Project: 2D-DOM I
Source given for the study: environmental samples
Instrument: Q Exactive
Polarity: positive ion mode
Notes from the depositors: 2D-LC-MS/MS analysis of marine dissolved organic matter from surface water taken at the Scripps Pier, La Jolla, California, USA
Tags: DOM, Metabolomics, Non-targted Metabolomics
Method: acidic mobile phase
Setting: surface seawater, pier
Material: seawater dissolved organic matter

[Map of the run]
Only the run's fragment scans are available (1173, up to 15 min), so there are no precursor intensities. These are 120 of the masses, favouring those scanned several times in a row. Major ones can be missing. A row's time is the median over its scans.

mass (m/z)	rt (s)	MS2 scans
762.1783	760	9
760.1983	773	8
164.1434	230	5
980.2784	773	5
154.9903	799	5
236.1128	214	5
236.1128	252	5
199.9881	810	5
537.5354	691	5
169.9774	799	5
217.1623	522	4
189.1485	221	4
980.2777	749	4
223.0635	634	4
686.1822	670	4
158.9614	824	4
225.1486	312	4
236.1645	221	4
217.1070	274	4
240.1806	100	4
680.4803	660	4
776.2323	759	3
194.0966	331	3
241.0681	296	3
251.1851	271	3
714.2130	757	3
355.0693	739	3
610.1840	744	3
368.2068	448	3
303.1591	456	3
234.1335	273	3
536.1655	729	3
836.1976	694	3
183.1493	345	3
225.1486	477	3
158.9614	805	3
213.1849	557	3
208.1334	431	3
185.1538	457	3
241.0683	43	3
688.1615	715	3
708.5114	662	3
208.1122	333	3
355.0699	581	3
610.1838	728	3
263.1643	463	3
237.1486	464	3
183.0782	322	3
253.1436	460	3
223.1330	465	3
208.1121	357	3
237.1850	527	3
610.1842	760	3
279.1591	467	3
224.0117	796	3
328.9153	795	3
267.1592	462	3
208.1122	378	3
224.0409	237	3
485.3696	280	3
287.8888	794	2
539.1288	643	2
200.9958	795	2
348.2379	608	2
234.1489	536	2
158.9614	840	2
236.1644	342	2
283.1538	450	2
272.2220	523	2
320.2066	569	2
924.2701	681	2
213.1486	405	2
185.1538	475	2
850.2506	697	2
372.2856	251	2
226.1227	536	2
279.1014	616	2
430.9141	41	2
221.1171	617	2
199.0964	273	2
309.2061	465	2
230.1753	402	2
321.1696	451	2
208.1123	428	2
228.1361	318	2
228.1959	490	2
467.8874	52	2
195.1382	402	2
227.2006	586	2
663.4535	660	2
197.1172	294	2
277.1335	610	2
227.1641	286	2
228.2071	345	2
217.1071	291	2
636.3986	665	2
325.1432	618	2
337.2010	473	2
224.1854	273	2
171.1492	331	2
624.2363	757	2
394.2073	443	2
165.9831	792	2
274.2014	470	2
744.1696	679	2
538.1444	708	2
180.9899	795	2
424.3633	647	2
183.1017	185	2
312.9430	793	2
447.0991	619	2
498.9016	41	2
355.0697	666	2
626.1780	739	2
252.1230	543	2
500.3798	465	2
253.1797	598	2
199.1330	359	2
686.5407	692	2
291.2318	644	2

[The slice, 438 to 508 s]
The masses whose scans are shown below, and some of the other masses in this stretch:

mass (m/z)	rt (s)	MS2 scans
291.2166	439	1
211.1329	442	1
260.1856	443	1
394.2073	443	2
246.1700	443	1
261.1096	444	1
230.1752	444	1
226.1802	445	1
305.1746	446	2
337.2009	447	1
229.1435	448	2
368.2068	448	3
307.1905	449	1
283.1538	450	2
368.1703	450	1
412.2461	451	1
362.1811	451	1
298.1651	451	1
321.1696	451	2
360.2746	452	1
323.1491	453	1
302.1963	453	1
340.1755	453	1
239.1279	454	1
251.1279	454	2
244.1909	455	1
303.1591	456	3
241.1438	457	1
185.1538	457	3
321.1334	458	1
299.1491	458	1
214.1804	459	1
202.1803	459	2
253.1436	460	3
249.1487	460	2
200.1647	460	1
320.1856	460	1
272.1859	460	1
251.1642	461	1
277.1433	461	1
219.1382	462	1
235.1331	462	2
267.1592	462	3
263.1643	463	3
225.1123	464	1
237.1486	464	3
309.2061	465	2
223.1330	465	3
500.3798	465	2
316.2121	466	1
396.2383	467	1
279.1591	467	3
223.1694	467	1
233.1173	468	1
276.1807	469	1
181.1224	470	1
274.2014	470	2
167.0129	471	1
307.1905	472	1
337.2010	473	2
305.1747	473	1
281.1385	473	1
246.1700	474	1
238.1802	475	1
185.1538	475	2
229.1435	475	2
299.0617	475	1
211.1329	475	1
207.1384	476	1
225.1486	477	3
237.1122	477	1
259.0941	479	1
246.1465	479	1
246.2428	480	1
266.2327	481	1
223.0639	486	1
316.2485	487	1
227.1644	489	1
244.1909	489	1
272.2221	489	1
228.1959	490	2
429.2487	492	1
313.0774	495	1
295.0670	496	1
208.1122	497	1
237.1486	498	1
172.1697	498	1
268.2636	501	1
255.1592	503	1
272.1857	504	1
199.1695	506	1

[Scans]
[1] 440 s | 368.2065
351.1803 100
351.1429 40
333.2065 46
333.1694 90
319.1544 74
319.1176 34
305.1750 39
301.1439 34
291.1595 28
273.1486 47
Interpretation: C19H30NO6+; most likely C19H26O6 as [M+NH4]+. No structure assigned.
Annotated peaks:
- 273.1486 C17H21O3+
- 291.1595 C17H23O4+ (loss of C2H7NO2)
- 301.1439 C18H21O4+
- 305.1750 C18H25O4+ (loss of CH5NO2)
- 319.1544 C18H23O5+
- 333.1694 C19H25O5+ (loss of H2O + NH3)
- 351.1803 C19H27O6+ (loss of NH3)

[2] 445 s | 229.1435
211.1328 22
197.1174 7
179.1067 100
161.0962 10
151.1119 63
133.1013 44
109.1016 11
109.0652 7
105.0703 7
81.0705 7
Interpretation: Composition C12H21O4+; not identified further.
Annotated peaks:
- 81.0705 C6H9+
- 105.0703 C8H9+
- 109.0652 C7H9O+
- 109.1016 C8H13+
- 133.1013 C10H13+
- 151.1119 C10H15O+ (loss of C2H6O3)
- 161.0962 C11H13O+
- 179.1067 C11H15O2+
- 197.1174 C11H17O3+ (loss of CH4O)
- 211.1328 C12H19O3+ (loss of H2O)

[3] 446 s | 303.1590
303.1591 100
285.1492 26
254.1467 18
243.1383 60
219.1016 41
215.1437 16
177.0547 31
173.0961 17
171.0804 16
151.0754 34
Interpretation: Composition C18H23O4+; not identified further.
Annotated peaks:
- 151.0754 C9H11O2+
- 171.0804 C12H11O+
- 173.0961 C12H13O+
- 177.0547 C10H9O3+
- 215.1437 C15H19O+ (loss of C3H4O3)
- 219.1016 C13H15O3+ (loss of C5H8O)
- 243.1383 C16H19O2+ (loss of C2H4O2)
- 285.1492 C18H21O3+ (loss of H2O)
- 303.1591 C18H23O4+ precursor

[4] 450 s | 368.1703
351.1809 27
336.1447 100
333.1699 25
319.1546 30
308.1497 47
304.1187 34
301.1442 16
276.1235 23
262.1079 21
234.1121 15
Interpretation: C18H26NO7+; most likely C18H25NO7 as [M+H]+. No structure assigned.
Annotated peaks:
- 234.1121 C13H16NO3+
- 262.1079 C14H16NO4+
- 276.1235 C15H18NO4+ (loss of C3H8O3)
- 304.1187 C16H18NO5+
- 308.1497 C16H22NO5+ (loss of C2H4O2)
- 336.1447 C17H22NO6+ (loss of CH4O)

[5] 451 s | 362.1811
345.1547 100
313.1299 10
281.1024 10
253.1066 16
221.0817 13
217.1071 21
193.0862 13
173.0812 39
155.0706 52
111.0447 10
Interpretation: Composition C16H28NO8+; not identified further.
Annotated peaks:
- 111.0447 C6H7O2+
- 155.0706 C8H11O3+
- 173.0812 C8H13O4+
- 193.0862 C11H13O3+
- 217.1071 C10H17O5+
- 253.1066 C13H17O5+
- 281.1024 C14H17O6+
- 313.1299 C15H21O7+
- 345.1547 C16H25O8+ (loss of NH3)

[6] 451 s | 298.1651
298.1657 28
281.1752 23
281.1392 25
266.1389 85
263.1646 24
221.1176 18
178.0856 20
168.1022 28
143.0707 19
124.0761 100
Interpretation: Ion formula probably C15H24NO5+.
Annotated peaks:
- 124.0761 C7H10NO+
- 143.0707 C7H11O3+
- 168.1022 C9H14NO2+
- 221.1176 C13H17O3+ (loss of C2H7NO2)
- 266.1389 C14H20NO4+ (loss of CH4O)
- 281.1392 C15H21O5+ (loss of NH3)
- 298.1657 C15H24NO5+ precursor

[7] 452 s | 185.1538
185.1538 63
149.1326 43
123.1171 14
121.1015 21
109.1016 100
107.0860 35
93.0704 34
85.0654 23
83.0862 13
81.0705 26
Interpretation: Composition C11H21O2+; not identified further.
Annotated peaks:
- 81.0705 C6H9+
- 83.0862 C6H11+
- 85.0654 C5H9O+
- 93.0704 C7H9+
- 107.0860 C8H11+
- 109.1016 C8H13+ (loss of C3H8O2)
- 121.1015 C9H13+
- 123.1171 C9H15+ (loss of C2H6O2)
- 149.1326 C11H17+ (loss of 2 H2O)
- 185.1538 C11H21O2+ precursor

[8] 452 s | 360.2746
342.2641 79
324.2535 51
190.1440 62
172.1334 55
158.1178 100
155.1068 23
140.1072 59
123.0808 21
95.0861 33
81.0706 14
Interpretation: C19H38NO5+; most likely C19H37NO5 as [M+H]+. No structure assigned.
Annotated peaks:
- 81.0706 C6H9+
- 95.0861 C7H11+
- 123.0808 C8H11O+
- 140.1072 C8H14NO+
- 155.1068 C9H15O2+
- 158.1178 C8H16NO2+
- 172.1334 C9H18NO2+
- 190.1440 C9H20NO3+
- 324.2535 C19H34NO3+ (loss of 2 H2O)
- 342.2641 C19H36NO4+ (loss of H2O)

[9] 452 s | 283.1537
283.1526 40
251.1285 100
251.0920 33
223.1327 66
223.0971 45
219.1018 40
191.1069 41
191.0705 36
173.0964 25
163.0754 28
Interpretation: C15H23O5+; most likely C15H22O5 as [M+H]+. No structure assigned.
Annotated peaks:
- 163.0754 C10H11O2+
- 173.0964 C12H13O+
- 191.1069 C12H15O2+ (loss of C3H8O3)
- 219.1018 C13H15O3+
- 223.0971 C12H15O4+ (loss of C3H8O)
- 223.1327 C13H19O3+ (loss of C2H4O2)
- 251.1285 C14H19O4+ (loss of CH4O)
- 283.1526 C15H23O5+ precursor

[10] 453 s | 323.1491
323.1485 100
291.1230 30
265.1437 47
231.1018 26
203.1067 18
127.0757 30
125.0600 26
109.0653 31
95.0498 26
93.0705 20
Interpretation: Composition C17H23O6+; not identified further.
Annotated peaks:
- 93.0705 C7H9+
- 95.0498 C6H7O+
- 109.0653 C7H9O+
- 125.0600 C7H9O2+
- 127.0757 C7H11O2+
- 203.1067 C13H15O2+
- 231.1018 C14H15O3+ (loss of C3H8O3)
- 265.1437 C15H21O4+ (loss of C2H2O2)
- 291.1230 C16H19O5+ (loss of CH4O)
- 323.1485 C17H23O6+ precursor

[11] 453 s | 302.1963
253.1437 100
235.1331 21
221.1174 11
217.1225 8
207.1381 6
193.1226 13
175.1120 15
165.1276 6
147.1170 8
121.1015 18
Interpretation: Composition C15H28NO5+; not identified further.
Annotated peaks:
- 121.1015 C9H13+
- 147.1170 C11H15+
- 165.1276 C11H17O+
- 175.1120 C12H15O+
- 193.1226 C12H17O2+
- 207.1381 C13H19O2+
- 217.1225 C14H17O2+
- 221.1174 C13H17O3+
- 235.1331 C14H19O3+
- 253.1437 C14H21O4+

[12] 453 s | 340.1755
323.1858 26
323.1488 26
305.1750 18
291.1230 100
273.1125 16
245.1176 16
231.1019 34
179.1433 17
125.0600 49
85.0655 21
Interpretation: C17H26NO6+; most likely C17H22O6 as [M+NH4]+. No structure assigned.
Annotated peaks:
- 85.0655 C5H9O+
- 125.0600 C7H9O2+
- 179.1433 C12H19O+
- 231.1019 C14H15O3+
- 245.1176 C15H17O3+
- 273.1125 C16H17O4+
- 291.1230 C16H19O5+
- 323.1488 C17H23O6+ (loss of NH3)

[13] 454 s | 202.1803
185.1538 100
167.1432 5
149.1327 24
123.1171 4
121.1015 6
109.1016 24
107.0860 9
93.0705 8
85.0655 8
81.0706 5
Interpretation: C11H24NO2+; most likely C11H20O2 as [M+NH4]+. No structure assigned.
Annotated peaks:
- 81.0706 C6H9+
- 85.0655 C5H9O+
- 93.0705 C7H9+
- 107.0860 C8H11+
- 109.1016 C8H13+
- 121.1015 C9H13+
- 149.1327 C11H17+ (loss of 2 H2O + NH3)
- 167.1432 C11H19O+ (loss of H2O + NH3)
- 185.1538 C11H21O2+ (loss of NH3)

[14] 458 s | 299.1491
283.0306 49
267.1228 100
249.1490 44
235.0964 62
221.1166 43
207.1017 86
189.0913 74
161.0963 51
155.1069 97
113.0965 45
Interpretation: C15H23O6+; most likely C15H22O6 as [M+H]+. No structure assigned.
Annotated peaks:
- 113.0965 C7H13O+
- 155.1069 C9H15O2+
- 161.0963 C11H13O+
- 189.0913 C12H13O2+
- 207.1017 C12H15O3+ (loss of C3H8O3)
- 235.0964 C13H15O4+
- 267.1228 C14H19O5+ (loss of CH4O)

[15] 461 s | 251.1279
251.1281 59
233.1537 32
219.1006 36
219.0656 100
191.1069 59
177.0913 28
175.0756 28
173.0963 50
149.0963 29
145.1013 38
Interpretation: C14H19O4+; most likely C14H18O4 as [M+H]+. No structure assigned.
Annotated peaks:
- 145.1013 C11H13+
- 149.0963 C10H13O+
- 173.0963 C12H13O+ (loss of C2H6O3)
- 175.0756 C11H11O2+ (loss of C3H8O2)
- 177.0913 C11H13O2+ (loss of C3H6O2)
- 191.1069 C12H15O2+ (loss of C2H4O2)
- 251.1281 C14H19O4+ precursor

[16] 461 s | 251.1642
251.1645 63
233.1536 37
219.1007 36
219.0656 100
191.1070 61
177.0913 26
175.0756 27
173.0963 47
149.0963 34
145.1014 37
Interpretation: C15H23O3+; most likely C15H22O3 as [M+H]+. No structure assigned.
Annotated peaks:
- 145.1014 C11H13+
- 149.0963 C10H13O+
- 173.0963 C12H13O+
- 177.0913 C11H13O2+ (loss of C4H10O)
- 191.1070 C12H15O2+ (loss of C3H8O)
- 233.1536 C15H21O2+ (loss of H2O)
- 251.1645 C15H23O3+ precursor

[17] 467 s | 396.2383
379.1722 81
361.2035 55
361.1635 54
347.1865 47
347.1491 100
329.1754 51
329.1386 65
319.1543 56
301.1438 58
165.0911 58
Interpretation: Not annotated.

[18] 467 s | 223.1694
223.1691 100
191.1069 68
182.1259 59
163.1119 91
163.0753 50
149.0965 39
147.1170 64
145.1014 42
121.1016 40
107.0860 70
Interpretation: C14H23O2+; most likely C14H22O2 as [M+H]+. No structure assigned.
Annotated peaks:
- 107.0860 C8H11+
- 121.1016 C9H13+
- 145.1014 C11H13+
- 147.1170 C11H15+ (loss of C3H8O2)
- 149.0965 C10H13O+ (loss of C4H10O)
- 163.1119 C11H15O+ (loss of C3H8O)
- 223.1691 C14H23O2+ precursor

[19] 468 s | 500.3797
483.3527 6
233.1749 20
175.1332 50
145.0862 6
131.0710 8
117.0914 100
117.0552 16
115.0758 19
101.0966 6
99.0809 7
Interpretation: [M+NH4]+ of C24H50O9, probably PPG (8), CC(O)COC(C)COC(C)COC(C)COC(C)COC(C)COC(C)COC(C)CO. Likely class: Organooxygen compounds.
Ranked candidates for C24H50O9 [M+NH4]+:
- PPG (8), CC(O)COC(C)COC(C)COC(C)COC(C)COC(C)COC(C)COC(C)CO: 0.74
- OCCCOCCCOCCCOCCCOCCCOCCCOCCCOCCCO: 0.05
- CC(O)COC(C)COC(C)COC(C)COCC(C)OCC(C)OCC(C)OCC(C)O: 0.04
- none of these: 0.17
Annotated peaks:
- 99.0809 C6H11O+
- 101.0966 C6H13O+
- 115.0758 C6H11O2+
- 117.0552 C5H9O3+
- 117.0914 C6H13O2+
- 131.0710 C6H11O3+
- 145.0862 C7H13O3+
- 175.1332 C9H19O3+
- 233.1749 C12H25O4+
- 483.3527 C24H51O9+ (loss of NH3)

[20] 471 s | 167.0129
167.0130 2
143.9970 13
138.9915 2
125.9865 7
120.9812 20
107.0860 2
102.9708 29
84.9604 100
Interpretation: Likely inorganic or metal-containing ion.

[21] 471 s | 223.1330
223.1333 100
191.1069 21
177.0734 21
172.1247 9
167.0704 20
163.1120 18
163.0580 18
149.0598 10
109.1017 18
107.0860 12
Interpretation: C13H19O3+; most likely C13H18O3 as [M+H]+. No structure assigned.
Ranked candidates for C13H18O3 [M+H]+:
- 2-methoxy-5-methyltricyclo[6.3.0.01,5]undecane-3,7-dione, COC1C(=O)CC2(C)CC(=O)C3CCCC312: 0.06
- C=C1C2CC(C(=O)C1(C)C(=O)OC)C2(C)C: 0.06
- COC(=O)C12CC3C(=O)C1C2(C)CC3(C)C: 0.03
- none of these: 0.85
Annotated peaks:
- 107.0860 C8H11+
- 109.1017 C8H13+
- 149.0598 C9H9O2+ (loss of C4H10O)
- 163.1120 C11H15O+ (loss of C2H4O2)
- 167.0704 C9H11O3+ (loss of C4H8)
- 191.1069 C12H15O2+ (loss of CH4O)
- 223.1333 C13H19O3+ precursor

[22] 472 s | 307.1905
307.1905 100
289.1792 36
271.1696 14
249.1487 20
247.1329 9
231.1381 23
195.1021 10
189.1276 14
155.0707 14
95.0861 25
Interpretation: Composition C18H27O4+; not identified further.
Annotated peaks:
- 95.0861 C7H11+
- 155.0707 C8H11O3+
- 189.1276 C13H17O+
- 195.1021 C11H15O3+
- 231.1381 C15H19O2+ (loss of C3H8O2)
- 247.1329 C15H19O3+ (loss of C3H8O)
- 249.1487 C15H21O3+ (loss of C3H6O)
- 271.1696 C18H23O2+ (loss of 2 H2O)
- 307.1905 C18H27O4+ precursor

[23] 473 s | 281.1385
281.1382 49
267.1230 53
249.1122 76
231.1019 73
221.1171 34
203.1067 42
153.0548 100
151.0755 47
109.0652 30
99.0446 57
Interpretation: C15H21O5+; most likely C15H20O5 as [M+H]+. No structure assigned.
Annotated peaks:
- 99.0446 C5H7O2+
- 109.0652 C7H9O+
- 151.0755 C9H11O2+
- 153.0548 C8H9O3+
- 203.1067 C13H15O2+ (loss of C2H6O3)
- 221.1171 C13H17O3+ (loss of C2H4O2)
- 231.1019 C14H15O3+
- 249.1122 C14H17O4+ (loss of CH4O)
- 267.1230 C14H19O5+ (loss of CH2)
- 281.1382 C15H21O5+ precursor

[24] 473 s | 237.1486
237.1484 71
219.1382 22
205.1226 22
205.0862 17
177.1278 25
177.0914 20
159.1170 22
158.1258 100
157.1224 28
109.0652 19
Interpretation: Composition C14H21O3+; not identified further.
Annotated peaks:
- 109.0652 C7H9O+
- 157.1224 C9H17O2+ (loss of C5H4O)
- 159.1170 C12H15+ (loss of C2H6O3)
- 177.0914 C11H13O2+ (loss of C3H8O)
- 177.1278 C12H17O+ (loss of C2H4O2)
- 205.1226 C13H17O2+ (loss of CH4O)
- 219.1382 C14H19O2+ (loss of H2O)
- 237.1484 C14H21O3+ precursor

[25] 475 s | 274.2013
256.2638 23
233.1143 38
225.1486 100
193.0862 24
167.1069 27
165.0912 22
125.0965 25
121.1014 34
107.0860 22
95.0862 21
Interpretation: C14H28NO4+; most likely C14H24O4 as [M+NH4]+. No structure assigned.
Annotated peaks:
- 95.0862 C7H11+
- 107.0860 C8H11+
- 121.1014 C9H13+
- 125.0965 C8H13O+
- 225.1486 C13H21O3+

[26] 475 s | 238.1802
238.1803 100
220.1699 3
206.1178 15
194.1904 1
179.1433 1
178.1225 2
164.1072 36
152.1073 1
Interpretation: C14H24NO2+; most likely C14H23NO2 as [M+H]+. No structure assigned.
Annotated peaks:
- 164.1072 C10H14NO+ (loss of C4H10O)
- 178.1225 C11H16NO+ (loss of C3H8O)
- 220.1699 C14H22NO+ (loss of H2O)
- 238.1803 C14H24NO2+ precursor

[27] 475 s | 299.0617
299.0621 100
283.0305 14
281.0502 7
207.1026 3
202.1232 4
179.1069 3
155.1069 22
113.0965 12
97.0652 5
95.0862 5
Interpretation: Fragments with one fitting formula: 97.0652 C6H9O+, 95.0862 C7H11+.

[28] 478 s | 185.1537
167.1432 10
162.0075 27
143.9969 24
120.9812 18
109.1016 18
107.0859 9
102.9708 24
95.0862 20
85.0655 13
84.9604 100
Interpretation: C11H21O2+; most likely C11H20O2 as [M+H]+. No structure assigned. Much of the strong signal is not assigned to this ion.

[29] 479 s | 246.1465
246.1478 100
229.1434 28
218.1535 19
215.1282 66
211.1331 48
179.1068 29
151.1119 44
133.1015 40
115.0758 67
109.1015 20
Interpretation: C13H21NNaO2+; most likely C13H21NO2 as [M+Na]+. No structure assigned. This ion alone may not settle the call.
Annotated peaks:
- 109.1015 C8H13+
- 115.0758 C6H11O2+
- 133.1015 C10H13+
- 151.1119 C10H15O+ (loss of C3H6NNaO)
- 179.1068 C11H15O2+ (loss of C2H6NNa)
- 215.1282 C12H18NNaO+•
- 229.1434 C13H20NNaO+•
- 246.1478 C13H21NNaO2+ precursor

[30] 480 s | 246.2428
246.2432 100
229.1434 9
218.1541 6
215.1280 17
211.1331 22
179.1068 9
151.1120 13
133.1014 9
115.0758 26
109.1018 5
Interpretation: Ion formula probably C14H32NO2+.

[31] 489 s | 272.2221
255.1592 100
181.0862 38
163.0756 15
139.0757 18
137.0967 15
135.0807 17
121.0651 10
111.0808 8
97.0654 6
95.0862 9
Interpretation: Composition C15H30NO3+; not identified further. A better scan would help confirm this.

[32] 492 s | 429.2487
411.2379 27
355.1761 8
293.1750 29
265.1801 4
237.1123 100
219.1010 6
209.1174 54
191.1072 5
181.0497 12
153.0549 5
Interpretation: Composition C22H37O8+; not identified further.
Annotated peaks:
- 153.0549 C8H9O3+
- 181.0497 C9H9O4+
- 191.1072 C12H15O2+
- 209.1174 C12H17O3+
- 237.1123 C13H17O4+
- 265.1801 C16H25O3+
- 293.1750 C17H25O4+
- 355.1761 C18H27O7+ (loss of C4H10O)
- 411.2379 C22H35O7+ (loss of H2O)

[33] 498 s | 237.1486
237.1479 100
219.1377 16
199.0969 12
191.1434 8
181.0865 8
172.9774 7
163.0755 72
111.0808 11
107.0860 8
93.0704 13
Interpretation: Composition C14H21O3+; not identified further.
Annotated peaks:
- 93.0704 C7H9+
- 107.0860 C8H11+
- 111.0808 C7H11O+
- 163.0755 C10H11O2+ (loss of C4H10O)
- 181.0865 C10H13O3+ (loss of C4H8)
- 191.1434 C13H19O+ (loss of CH2O2)
- 219.1377 C14H19O2+ (loss of H2O)
- 237.1479 C14H21O3+ precursor

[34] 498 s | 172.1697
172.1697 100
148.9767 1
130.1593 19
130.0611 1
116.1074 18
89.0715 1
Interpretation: C10H22NO+; most likely C10H21NO as [M+H]+. No structure assigned. Likely class: Carboxylic acids and derivatives.
Ranked candidates for C10H21NO [M+H]+:
- N,N-Dibutylacetamide, CCCCN(CCCC)C(C)=O: 0.17
- none of these: 0.83
Annotated peaks:
- 116.1074 C6H14NO+ (loss of C4H8)
- 130.1593 C8H20N+ (loss of C2H2O)
- 172.1697 C10H22NO+ precursor

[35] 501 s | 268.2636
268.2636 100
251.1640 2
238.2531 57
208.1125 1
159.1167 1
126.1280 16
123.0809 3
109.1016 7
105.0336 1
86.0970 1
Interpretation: Composition C17H34NO+; not identified further.
Annotated peaks:
- 109.1016 C8H13+
- 123.0809 C8H11O+
- 126.1280 C8H16N+
- 238.2531 C16H32N+ (loss of CH2O)
- 268.2636 C17H34NO+ precursor

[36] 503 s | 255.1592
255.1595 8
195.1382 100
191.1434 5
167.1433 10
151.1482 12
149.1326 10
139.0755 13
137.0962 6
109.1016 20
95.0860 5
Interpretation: Composition C14H23O4+; not identified further.
Annotated peaks:
- 95.0860 C7H11+
- 109.1016 C8H13+
- 137.0962 C9H13O+
- 139.0755 C8H11O2+
- 149.1326 C11H17+
- 151.1482 C11H19+
- 167.1433 C11H19O+ (loss of C3H4O3)
- 191.1434 C13H19O+ (loss of CH2O2 + H2O)
- 195.1382 C12H19O2+ (loss of C2H4O2)
- 255.1595 C14H23O4+ precursor

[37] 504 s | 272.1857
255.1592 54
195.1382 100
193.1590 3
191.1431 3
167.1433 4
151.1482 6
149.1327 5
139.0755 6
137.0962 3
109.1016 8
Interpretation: Composition C14H26NO4+; not identified further.
Annotated peaks:
- 109.1016 C8H13+
- 139.0755 C8H11O2+
- 149.1327 C11H17+
- 151.1482 C11H19+
- 195.1382 C12H19O2+ (loss of C2H7NO2)
- 255.1592 C14H23O4+ (loss of NH3)

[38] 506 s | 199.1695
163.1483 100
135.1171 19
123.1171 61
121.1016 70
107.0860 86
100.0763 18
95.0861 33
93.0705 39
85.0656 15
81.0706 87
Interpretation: Composition C12H23O2+; not identified further.
Annotated peaks:
- 81.0706 C6H9+
- 85.0656 C5H9O+
- 93.0705 C7H9+
- 95.0861 C7H11+
- 107.0860 C8H11+
- 121.1016 C9H13+
- 123.1171 C9H15+ (loss of C3H8O2)
- 135.1171 C10H15+
- 163.1483 C12H19+ (loss of 2 H2O)

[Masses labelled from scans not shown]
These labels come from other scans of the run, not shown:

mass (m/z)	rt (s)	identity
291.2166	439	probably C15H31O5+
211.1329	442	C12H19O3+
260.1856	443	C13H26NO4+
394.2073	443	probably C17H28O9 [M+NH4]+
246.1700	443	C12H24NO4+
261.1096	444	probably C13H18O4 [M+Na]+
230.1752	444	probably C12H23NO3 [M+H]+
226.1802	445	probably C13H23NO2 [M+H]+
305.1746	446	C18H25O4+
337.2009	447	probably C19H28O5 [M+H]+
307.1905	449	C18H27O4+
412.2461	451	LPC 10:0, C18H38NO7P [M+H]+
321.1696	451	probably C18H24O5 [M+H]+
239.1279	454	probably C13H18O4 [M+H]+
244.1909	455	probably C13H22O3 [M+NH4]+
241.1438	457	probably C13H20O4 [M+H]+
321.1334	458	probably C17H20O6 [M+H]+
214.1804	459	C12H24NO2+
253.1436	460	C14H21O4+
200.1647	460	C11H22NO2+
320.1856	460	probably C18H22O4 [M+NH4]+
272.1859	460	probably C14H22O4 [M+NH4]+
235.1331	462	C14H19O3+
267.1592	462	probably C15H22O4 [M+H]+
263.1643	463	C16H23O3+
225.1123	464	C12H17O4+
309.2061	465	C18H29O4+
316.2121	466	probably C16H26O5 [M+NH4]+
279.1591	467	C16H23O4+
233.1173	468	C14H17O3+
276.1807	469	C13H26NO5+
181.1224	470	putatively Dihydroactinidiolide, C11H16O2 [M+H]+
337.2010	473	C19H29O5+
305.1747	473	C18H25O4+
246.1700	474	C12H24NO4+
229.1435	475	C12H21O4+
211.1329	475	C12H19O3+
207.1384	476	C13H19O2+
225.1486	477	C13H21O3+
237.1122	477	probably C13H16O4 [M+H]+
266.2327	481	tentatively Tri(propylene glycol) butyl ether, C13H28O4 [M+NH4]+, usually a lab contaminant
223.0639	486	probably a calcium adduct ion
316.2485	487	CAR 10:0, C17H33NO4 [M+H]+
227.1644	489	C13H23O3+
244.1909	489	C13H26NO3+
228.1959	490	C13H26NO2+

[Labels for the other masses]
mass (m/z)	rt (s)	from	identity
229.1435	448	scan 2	C12H21O4+
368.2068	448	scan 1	probably C19H26O6 [M+NH4]+
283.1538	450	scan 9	probably C15H22O5 [M+H]+
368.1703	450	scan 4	probably C18H25NO7 [M+H]+
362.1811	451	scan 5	C16H28NO8+
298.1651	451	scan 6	tentatively C15H24NO5+
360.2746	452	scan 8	probably C19H37NO5 [M+H]+
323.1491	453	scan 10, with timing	probably [M+H]+ of the molecule that gives 340.1755 (C17H22O6)
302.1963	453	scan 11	C15H28NO5+
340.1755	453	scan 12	probably C17H22O6 [M+NH4]+
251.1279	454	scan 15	probably C14H18O4 [M+H]+
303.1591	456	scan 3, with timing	probably [M+H]+ of the molecule that gives 320.1856 (C18H22O4)
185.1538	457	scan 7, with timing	probably [M+H]+ of the molecule that gives 202.1803 (C11H20O2)
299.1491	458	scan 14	probably C15H22O6 [M+H]+
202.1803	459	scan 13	probably C11H20O2 [M+NH4]+
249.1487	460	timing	probably [M+H-H2O]+ of the molecule that gives 267.1592 (C15H22O4)
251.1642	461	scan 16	probably C15H22O3 [M+H]+
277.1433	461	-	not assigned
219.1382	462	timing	probably [M+H-2H2O]+ of the molecule that gives 272.1859 (C14H22O4)
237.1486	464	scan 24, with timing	probably [M+H-H2O]+ of the molecule that gives 272.1859 (C14H22O4)
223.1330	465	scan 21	probably C13H18O3 [M+H]+
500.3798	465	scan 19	likely PPG (8), C24H50O9 [M+NH4]+, usually a lab contaminant
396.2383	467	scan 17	not assigned
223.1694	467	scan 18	probably C14H22O2 [M+H]+
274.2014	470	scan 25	probably C14H24O4 [M+NH4]+
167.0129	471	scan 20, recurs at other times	probably an inorganic or metal-containing ion (perhaps background, or a peak's tail)
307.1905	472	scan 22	C18H27O4+
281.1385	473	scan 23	probably C15H20O5 [M+H]+
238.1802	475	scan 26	probably C14H23NO2 [M+H]+
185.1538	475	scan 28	probably C11H20O2 [M+H]+ (the spectrum may be mixed)
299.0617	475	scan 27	not assigned
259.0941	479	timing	probably [M+Na]+ of the molecule that gives 237.1122 (C13H16O4)
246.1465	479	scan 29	probably C13H21NO2 [M+Na]+
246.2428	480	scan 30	tentatively C14H32NO2+
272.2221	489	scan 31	probably C15H30NO3+
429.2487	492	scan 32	C22H37O8+
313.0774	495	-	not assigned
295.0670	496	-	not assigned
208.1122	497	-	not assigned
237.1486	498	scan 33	C14H21O3+
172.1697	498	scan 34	probably C10H21NO [M+H]+
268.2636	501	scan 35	C17H34NO+
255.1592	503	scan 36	C14H23O4+
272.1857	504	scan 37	C14H26NO4+
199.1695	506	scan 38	C12H23O2+

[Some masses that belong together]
- At 453 s, 2 masses probably come from one molecule, C17H22O6: 340.1755 [M+NH4]+ and 323.1491 [M+H]+.
- At 459 s, 2 masses probably come from one molecule, C11H20O2: 202.1803 [M+NH4]+ and 185.1538 [M+H]+.
- At 460 s, 2 masses probably come from one molecule, C18H22O4: 320.1856 [M+NH4]+ and 303.1591 [M+H]+.
- At 460 s, 3 masses probably come from one molecule, C14H22O4: 272.1859 [M+NH4]+, 237.1486 [M+H-H2O]+ and 219.1382 [M+H-2H2O]+.
- At 462 s, 2 masses probably come from one molecule, C15H22O4: 267.1592 [M+H]+ and 249.1487 [M+H-H2O]+.
- At 477 s, 2 masses probably come from one molecule, C13H16O4: 237.1122 [M+H]+ and 259.0941 [M+Na]+.